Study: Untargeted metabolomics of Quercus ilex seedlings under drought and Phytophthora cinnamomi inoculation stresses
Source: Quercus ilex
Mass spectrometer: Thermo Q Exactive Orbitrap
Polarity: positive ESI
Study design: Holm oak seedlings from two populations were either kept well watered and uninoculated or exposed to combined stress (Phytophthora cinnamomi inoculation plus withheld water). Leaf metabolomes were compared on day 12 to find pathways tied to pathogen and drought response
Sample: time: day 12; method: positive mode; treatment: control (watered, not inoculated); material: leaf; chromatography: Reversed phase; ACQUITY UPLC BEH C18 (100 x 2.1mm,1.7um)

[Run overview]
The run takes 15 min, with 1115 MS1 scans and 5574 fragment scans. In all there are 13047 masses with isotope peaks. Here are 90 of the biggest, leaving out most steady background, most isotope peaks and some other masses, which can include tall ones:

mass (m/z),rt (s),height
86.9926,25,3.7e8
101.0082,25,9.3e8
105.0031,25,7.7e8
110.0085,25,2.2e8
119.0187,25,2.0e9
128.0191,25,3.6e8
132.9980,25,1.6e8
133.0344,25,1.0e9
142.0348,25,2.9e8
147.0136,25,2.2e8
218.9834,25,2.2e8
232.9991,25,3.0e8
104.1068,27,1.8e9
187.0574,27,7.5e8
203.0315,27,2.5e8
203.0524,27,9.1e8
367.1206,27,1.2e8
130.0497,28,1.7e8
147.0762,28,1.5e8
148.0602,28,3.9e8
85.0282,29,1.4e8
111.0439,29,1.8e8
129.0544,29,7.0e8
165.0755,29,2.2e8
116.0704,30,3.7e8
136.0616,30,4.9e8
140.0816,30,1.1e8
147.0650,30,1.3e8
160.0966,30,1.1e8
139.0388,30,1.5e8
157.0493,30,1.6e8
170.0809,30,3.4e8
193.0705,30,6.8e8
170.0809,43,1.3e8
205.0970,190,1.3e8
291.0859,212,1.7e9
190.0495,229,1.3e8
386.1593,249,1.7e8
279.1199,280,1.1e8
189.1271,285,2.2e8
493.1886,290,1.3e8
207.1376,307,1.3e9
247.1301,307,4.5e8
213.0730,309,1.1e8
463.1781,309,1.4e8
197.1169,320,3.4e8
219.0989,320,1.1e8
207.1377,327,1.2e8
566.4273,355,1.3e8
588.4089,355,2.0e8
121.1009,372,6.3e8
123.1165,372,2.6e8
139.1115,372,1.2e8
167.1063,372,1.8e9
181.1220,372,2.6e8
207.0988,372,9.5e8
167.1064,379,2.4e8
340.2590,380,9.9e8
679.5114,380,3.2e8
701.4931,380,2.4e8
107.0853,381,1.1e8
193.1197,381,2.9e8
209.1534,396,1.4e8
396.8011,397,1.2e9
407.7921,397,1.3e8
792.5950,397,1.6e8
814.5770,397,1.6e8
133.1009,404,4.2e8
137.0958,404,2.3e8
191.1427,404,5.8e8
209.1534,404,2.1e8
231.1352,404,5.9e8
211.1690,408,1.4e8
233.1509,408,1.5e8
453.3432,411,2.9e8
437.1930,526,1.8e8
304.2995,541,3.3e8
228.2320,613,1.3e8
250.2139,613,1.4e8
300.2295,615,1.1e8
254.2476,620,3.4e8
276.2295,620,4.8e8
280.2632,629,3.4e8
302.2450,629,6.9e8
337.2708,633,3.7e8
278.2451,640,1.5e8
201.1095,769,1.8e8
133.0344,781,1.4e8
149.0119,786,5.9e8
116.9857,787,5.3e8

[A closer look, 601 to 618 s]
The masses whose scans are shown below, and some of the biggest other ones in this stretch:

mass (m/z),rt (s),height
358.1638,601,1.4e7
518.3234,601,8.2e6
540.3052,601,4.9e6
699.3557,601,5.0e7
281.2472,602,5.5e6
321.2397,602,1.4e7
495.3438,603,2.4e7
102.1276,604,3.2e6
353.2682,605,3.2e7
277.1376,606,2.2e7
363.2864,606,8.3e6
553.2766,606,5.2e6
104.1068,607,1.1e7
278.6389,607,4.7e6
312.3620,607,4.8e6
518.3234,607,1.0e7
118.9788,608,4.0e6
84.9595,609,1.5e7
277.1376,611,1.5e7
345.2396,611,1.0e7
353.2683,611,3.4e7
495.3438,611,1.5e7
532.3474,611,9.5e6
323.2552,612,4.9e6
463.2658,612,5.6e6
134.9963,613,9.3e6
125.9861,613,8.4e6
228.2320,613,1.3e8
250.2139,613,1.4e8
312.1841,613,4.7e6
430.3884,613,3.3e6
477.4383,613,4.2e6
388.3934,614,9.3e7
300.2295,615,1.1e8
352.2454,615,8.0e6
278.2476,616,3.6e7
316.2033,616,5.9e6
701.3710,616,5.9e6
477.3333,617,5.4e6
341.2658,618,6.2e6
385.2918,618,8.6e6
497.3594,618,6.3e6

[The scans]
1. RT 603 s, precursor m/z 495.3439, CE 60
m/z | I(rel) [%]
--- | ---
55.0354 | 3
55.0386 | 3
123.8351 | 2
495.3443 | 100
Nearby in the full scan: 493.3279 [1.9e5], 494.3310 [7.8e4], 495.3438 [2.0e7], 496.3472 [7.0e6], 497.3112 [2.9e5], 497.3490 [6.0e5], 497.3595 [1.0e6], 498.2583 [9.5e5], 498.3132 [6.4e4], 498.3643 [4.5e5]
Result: Ion formula C30H48NaO4+; adduct and structure open. A better scan would help confirm this.

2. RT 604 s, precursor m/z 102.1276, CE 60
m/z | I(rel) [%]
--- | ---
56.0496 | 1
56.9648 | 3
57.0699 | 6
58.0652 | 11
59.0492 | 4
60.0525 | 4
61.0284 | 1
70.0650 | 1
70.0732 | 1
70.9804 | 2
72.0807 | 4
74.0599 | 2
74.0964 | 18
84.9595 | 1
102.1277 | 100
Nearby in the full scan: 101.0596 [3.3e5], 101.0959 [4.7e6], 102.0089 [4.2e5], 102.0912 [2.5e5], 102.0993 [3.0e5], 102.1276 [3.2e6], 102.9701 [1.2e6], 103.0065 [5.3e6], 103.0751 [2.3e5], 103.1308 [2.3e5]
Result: Tentatively Triethylamine, CCN(CC)CC (C6H15N, [M+H]+). Likely class: Organonitrogen compounds.
Peak formulas, by exact mass:
  57.0699: C4H9+ loss of C2H7N
  58.0652: C3H8N+ loss of C3H8
  72.0807: C4H10N+ loss of C2H6
  74.0964: C4H12N+ loss of C2H4
  102.1277: C6H16N+ (precursor)
Ranked candidates for C6H15N [M+H]+:
  Triethylamine, CCN(CC)CC: 0.62
  something else: 0.38

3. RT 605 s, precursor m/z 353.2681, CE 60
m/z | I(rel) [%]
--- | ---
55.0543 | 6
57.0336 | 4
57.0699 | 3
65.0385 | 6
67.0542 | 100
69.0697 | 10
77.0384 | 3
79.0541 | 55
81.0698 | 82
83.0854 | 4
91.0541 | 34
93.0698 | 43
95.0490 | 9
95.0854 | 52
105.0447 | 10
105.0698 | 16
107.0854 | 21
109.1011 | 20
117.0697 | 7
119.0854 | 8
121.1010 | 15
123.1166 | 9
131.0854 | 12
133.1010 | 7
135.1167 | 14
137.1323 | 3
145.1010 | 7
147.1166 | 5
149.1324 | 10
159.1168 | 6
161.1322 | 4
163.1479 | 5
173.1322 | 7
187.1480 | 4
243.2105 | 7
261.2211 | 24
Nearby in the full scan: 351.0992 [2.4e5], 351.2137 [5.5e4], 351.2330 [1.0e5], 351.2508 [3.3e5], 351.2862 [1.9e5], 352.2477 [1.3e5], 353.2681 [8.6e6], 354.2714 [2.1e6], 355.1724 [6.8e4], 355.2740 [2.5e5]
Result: A weak lead: MG 18:3, C21H36O4, [M+H]+.
Peak formulas, by exact mass:
  55.0543: C4H7+
  65.0385: C5H5+
  67.0542: C5H7+
  69.0697: C5H9+
  79.0541: C6H7+
  81.0698: C6H9+
  83.0854: C6H11+
  91.0541: C7H7+
  93.0698: C7H9+
  95.0490: C6H7O+
  95.0854: C7H11+
  105.0698: C8H9+
  107.0854: C8H11+
  109.1011: C8H13+
  117.0697: C9H9+
  119.0854: C9H11+
  121.1010: C9H13+
  123.1166: C9H15+
  131.0854: C10H11+
  133.1010: C10H13+
  135.1167: C10H15+
  145.1010: C11H13+
  147.1166: C11H15+
  149.1324: C11H17+
  159.1168: C12H15+
  161.1322: C12H17+
  163.1479: C12H19+
  173.1322: C13H17+
  187.1480: C14H19+
  243.2105: C18H27+
  261.2211: C18H29O+ loss of C3H8O3

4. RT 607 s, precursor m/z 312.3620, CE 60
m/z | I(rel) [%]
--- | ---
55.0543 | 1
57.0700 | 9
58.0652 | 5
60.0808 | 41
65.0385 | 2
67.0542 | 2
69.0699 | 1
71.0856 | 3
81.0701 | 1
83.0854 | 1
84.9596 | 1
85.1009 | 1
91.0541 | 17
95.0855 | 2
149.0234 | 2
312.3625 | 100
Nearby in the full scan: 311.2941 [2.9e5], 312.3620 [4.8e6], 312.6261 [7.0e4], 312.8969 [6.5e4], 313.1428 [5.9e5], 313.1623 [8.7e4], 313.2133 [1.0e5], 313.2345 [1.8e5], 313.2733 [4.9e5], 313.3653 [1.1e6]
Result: Tentatively trimethyl(octadecyl)azanium, CCCCCCCCCCCCCCCCCC[N+](C)(C)C or a related isomer (C21H46N, [M]+). Likely class: Organonitrogen compounds.
Peak formulas, by exact mass:
  57.0700: C4H9+
  58.0652: C3H8N+
  60.0808: C3H10N+
  71.0856: C5H11+
  312.3625: C21H46N+ (precursor)

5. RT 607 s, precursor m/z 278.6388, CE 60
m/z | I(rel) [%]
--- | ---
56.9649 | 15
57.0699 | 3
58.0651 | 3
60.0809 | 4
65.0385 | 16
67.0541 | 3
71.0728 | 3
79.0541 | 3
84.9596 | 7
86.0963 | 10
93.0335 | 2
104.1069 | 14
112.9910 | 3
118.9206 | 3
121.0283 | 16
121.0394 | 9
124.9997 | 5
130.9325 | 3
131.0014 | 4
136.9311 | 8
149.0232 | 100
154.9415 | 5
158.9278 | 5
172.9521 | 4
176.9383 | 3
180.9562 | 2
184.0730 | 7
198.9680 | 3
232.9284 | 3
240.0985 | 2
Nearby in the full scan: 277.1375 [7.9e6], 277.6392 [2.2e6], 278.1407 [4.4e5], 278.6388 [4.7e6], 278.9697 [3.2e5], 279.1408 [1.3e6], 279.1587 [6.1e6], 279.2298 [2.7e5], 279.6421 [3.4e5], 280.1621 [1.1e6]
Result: Low-mass fragments fit 65.0385 C5H5+. Formula: undetermined. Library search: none.

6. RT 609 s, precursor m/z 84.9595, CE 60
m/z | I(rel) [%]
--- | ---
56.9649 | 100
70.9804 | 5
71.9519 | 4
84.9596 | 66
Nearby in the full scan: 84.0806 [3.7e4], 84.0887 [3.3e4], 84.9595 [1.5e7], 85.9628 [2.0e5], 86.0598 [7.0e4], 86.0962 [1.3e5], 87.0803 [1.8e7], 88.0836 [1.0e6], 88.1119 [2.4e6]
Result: Reads as inorganic or metal-containing ion.

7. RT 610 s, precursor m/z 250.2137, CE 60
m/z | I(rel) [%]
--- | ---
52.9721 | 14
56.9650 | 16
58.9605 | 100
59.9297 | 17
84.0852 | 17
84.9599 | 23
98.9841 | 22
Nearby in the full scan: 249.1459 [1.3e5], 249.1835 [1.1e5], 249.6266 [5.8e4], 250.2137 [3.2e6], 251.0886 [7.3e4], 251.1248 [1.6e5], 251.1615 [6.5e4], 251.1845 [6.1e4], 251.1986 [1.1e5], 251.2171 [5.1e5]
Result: Ion formula C14H29NNaO+; adduct and structure open. This ion alone may not settle the call. Some main peaks are unassigned, so the spectrum may be mixed.

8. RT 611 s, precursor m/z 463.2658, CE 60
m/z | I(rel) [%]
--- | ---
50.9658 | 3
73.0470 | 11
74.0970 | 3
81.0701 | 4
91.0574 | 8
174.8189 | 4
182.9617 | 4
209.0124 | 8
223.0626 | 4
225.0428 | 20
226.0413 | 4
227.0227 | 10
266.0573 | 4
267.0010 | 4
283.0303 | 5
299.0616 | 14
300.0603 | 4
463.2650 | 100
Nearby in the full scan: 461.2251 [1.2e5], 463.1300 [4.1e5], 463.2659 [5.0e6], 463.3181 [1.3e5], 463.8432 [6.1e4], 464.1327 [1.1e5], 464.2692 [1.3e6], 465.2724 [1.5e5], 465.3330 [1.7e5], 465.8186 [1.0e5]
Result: Reads as siloxane background ion.

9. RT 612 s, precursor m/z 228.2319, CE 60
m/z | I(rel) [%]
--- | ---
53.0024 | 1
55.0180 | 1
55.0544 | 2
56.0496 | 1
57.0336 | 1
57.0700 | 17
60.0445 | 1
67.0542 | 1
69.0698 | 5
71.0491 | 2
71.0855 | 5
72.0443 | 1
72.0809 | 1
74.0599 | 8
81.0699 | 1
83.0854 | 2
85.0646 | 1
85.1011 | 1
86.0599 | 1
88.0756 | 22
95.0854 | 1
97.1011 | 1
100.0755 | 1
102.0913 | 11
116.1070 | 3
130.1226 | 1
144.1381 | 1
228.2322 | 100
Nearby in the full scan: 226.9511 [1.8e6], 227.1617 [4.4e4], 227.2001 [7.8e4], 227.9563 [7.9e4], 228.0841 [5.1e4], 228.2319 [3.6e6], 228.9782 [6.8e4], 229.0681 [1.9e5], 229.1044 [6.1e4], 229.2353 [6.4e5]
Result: Comes out with scan 7, and together they fit one molecule, C14H29NO, as [M+Na]+ there and [M+H]+ here. Tetradecanamide, CCCCCCCCCCCCCC(N)=O or a close isomer (C14H29NO, [M+H]+). Likely class: Fatty Acyls.
Peak formulas, by exact mass:
  55.0544: C4H7+
  57.0336: C3H5O+
  57.0700: C4H9+
  67.0542: C5H7+
  69.0698: C5H9+
  71.0491: C4H7O+
  71.0855: C5H11+
  72.0443: C3H6NO+
  74.0599: C3H8NO+
  81.0699: C6H9+
  83.0854: C6H11+
  85.1011: C6H13+
  88.0756: C4H10NO+
  95.0854: C7H11+
  100.0755: C5H10NO+
  102.0913: C5H12NO+
  116.1070: C6H14NO+
  130.1226: C7H16NO+ loss of C7H14
  228.2322: C14H30NO+ (precursor)

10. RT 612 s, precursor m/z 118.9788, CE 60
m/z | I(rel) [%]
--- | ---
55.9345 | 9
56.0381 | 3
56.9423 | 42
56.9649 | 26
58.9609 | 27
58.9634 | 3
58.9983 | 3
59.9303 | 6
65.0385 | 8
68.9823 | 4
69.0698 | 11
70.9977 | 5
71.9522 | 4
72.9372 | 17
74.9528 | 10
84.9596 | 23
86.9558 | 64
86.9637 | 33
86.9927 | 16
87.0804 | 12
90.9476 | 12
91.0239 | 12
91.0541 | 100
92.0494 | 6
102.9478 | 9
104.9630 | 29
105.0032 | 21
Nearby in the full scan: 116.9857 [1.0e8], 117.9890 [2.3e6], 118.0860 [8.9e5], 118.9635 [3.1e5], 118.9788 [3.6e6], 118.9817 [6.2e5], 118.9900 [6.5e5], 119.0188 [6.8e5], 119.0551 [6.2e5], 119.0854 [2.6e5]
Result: Reads as inorganic or metal-containing ion.

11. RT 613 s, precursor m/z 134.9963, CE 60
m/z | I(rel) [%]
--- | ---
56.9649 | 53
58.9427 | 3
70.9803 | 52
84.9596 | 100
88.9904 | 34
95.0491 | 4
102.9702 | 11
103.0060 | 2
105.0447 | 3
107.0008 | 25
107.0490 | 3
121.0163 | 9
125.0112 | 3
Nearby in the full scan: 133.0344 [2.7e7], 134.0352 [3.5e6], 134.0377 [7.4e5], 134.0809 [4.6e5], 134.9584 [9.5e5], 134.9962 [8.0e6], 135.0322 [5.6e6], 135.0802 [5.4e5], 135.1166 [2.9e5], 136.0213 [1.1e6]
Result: Probably not a sample metabolite as such: calcium adduct ion, CaC2H7O4+.

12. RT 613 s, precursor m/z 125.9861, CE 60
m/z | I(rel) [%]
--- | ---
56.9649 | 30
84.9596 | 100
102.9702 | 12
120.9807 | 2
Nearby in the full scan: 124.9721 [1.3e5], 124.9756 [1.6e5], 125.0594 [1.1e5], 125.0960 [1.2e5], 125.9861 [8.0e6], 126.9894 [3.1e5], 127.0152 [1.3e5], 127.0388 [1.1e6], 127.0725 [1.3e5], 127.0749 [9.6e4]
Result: Probably not a sample metabolite as such: calcium adduct ion, CaC3H4NO2+.

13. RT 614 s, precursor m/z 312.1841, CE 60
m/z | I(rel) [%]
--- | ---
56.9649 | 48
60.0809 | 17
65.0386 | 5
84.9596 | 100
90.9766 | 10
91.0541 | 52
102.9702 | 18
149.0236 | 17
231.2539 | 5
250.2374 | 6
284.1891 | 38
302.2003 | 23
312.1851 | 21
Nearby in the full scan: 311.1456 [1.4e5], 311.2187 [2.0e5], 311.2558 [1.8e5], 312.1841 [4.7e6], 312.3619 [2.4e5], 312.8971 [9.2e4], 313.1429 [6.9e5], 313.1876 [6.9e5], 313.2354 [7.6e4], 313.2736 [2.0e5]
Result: Precursor loses CO to 284.1891. Low-mass fragments fit 91.0541 C7H7+, 60.0809 C3H10N+. Often a marker: 91.0541 (benzyl or tropylium); isomers are possible. Formula: undetermined. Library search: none.

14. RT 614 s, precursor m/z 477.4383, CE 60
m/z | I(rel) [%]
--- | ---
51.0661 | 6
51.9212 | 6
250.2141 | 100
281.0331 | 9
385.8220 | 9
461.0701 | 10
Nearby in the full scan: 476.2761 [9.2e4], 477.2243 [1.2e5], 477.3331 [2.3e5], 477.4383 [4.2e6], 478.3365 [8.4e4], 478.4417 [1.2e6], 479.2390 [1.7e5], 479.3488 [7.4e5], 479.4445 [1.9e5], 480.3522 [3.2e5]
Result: Appears at about the same time as scan 9, and the two masses fit one molecule, C14H29NO, as [M+H]+ there and [2M+Na]+ here. [2M+Na]+ of C14H29NO; probably Tetradecanamide, CCCCCCCCCCCCCC(N)=O or a near isomer. Likely class: Fatty Acyls. This ion alone may not settle the call.
Peak formulas, by exact mass:
  250.2141: C14H29NNaO+

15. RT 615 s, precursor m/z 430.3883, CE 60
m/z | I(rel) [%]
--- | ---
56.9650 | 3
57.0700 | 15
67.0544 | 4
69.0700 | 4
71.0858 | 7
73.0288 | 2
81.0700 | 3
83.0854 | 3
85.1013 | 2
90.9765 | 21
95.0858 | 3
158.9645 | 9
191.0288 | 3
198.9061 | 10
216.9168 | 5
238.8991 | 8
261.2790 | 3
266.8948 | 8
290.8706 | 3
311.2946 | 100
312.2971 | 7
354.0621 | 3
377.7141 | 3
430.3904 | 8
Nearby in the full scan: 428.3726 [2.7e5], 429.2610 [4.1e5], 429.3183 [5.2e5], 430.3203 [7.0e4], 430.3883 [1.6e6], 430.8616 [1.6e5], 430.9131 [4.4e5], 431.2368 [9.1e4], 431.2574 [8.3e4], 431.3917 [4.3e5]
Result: Tentative composition C25H52NO4+. A better scan would help confirm this.
Peak formulas, by exact mass:
  57.0700: C4H9+
  71.0858: C5H11+
  311.2946: C20H39O2+
  430.3904: C25H52NO4+ (precursor)

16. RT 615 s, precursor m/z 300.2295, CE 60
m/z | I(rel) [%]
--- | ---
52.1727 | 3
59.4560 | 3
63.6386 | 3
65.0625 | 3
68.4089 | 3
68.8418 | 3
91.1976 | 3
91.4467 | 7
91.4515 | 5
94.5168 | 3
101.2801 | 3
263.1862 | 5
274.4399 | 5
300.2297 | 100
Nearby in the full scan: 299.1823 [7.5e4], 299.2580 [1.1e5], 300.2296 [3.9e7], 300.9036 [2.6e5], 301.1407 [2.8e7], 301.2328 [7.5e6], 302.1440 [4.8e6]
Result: Ion formula C18H31NNaO+; adduct and structure open. This ion alone may not settle the call.

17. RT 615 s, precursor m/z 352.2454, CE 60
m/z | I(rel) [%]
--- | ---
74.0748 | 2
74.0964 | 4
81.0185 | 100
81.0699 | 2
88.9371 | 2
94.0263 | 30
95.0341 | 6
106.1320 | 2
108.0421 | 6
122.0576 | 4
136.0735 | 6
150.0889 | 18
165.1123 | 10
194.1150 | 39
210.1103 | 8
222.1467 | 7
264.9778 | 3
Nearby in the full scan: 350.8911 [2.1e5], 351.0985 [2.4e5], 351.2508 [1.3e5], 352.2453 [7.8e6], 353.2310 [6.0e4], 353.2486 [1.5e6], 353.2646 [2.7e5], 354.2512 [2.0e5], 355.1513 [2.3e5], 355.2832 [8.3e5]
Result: C18H35NNaO4+; most likely C18H35NO4 as [M+Na]+. No structure assigned.
Peak formulas, by exact mass:
  74.0964: C4H12N+
  94.0263: C3H5NNaO+
  95.0341: C2H7O4+
  108.0421: C4H7NNaO+
  136.0735: C6H11NNaO+
  150.0889: C7H13NNaO+
  165.1123: C7H17O4+
  194.1150: C9H17NNaO2+
  210.1103: C9H17NNaO3+
  222.1467: C11H21NNaO2+
Ranked candidates for C18H35NO4 [M+Na]+:
  CCCCCCCCC1OOC(CCCCCCCC(N)=O)O1 (in silico): 0.19
  something else: 0.81

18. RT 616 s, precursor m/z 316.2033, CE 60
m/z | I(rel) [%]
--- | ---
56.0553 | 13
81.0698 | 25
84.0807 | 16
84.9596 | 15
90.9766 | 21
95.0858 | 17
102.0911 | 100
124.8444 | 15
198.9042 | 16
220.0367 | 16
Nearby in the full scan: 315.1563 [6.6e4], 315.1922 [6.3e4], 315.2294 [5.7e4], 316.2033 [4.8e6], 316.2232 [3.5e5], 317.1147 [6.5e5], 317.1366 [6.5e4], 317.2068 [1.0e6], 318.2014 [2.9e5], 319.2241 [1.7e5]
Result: Comes out with scan 16, and together they fit one molecule, C18H31NO, as [M+Na]+ there and [M+K]+ here. A weak lead: FA 18:3 amide, C18H31NO, [M+K]+. This ion alone may not settle the call.
Peak formulas, by exact mass:
  81.0698: C6H9+
  84.0807: C5H10N+
  95.0858: C7H11+
  102.0911: C5H12NO+

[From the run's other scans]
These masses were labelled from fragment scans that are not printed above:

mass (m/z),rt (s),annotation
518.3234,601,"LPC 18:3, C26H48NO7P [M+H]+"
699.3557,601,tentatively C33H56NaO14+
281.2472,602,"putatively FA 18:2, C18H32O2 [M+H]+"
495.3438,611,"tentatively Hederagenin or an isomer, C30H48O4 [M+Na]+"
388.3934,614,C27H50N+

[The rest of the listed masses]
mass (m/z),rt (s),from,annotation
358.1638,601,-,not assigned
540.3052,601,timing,probably [M+Na]+ of the molecule that gives 518.3234 (LPC 18:3)
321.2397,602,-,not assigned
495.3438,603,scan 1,probably C30H48NaO4+
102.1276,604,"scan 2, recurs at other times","tentatively Triethylamine, C6H15N [M+H]+, usually a lab contaminant (perhaps background, or a peak's tail)"
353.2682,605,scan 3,"tentatively MG 18:3, C21H36O4 [M+H]+"
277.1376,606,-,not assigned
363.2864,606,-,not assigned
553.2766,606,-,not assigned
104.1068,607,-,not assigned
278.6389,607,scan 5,not assigned
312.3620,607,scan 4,"tentatively trimethyl(octadecyl)azanium or an isomer, C21H46N [M]+, usually a lab contaminant"
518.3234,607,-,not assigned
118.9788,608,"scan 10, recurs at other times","probably an inorganic or metal-containing ion (perhaps background, or a peak's tail)"
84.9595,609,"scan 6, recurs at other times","probably an inorganic or metal-containing ion (perhaps background, or a peak's tail)"
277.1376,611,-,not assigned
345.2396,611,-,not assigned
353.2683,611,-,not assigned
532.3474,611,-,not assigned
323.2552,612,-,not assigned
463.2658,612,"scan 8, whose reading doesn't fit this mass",not assigned
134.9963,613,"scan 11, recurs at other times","probably a calcium adduct ion (perhaps background, or a peak's tail)"
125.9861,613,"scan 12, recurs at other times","probably a calcium adduct ion (perhaps background, or a peak's tail)"
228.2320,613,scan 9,"Tetradecanamide or an isomer, C14H29NO [M+H]+, usually a lab contaminant"
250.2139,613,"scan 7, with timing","probably [M+Na]+ of the molecule that gives 228.2320 (Tetradecanamide or an isomer), usually a lab contaminant"
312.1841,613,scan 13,not assigned
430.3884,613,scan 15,tentatively C25H52NO4+
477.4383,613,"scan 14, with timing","probably [2M+Na]+ of the molecule that gives 228.2320 (Tetradecanamide or an isomer), usually a lab contaminant"
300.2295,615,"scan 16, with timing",probably [M+Na]+ of the molecule that gives 316.2033 (tentatively FA 18:3 amide)
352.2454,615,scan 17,probably C18H35NO4 [M+Na]+
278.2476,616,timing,probably [M+H]+ of the molecule that gives 316.2033 (tentatively FA 18:3 amide)
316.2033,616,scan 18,"tentatively FA 18:3 amide, C18H31NO [M+K]+"
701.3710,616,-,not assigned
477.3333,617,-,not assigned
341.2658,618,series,"likely a PEG-type polymer or detergent, in a series with steps of C2H4O"
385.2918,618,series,"likely a PEG-type polymer or detergent, in a series with steps of C2H4O"
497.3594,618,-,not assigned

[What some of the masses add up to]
- At 601 s, 2 masses probably come from one molecule, LPC 18:3 (C26H48NO7P): 518.3234 [M+H]+ and 540.3052 [M+Na]+.
- At 613 s, 3 masses probably come from one molecule, Tetradecanamide or an isomer (C14H29NO), usually a lab contaminant: 228.2320 [M+H]+, 250.2139 [M+Na]+ and 477.4383 [2M+Na]+.
- At 616 s, 3 masses probably come from one molecule, tentatively FA 18:3 amide (C18H31NO): 316.2033 [M+K]+, 278.2476 [M+H]+ and 300.2295 [M+Na]+.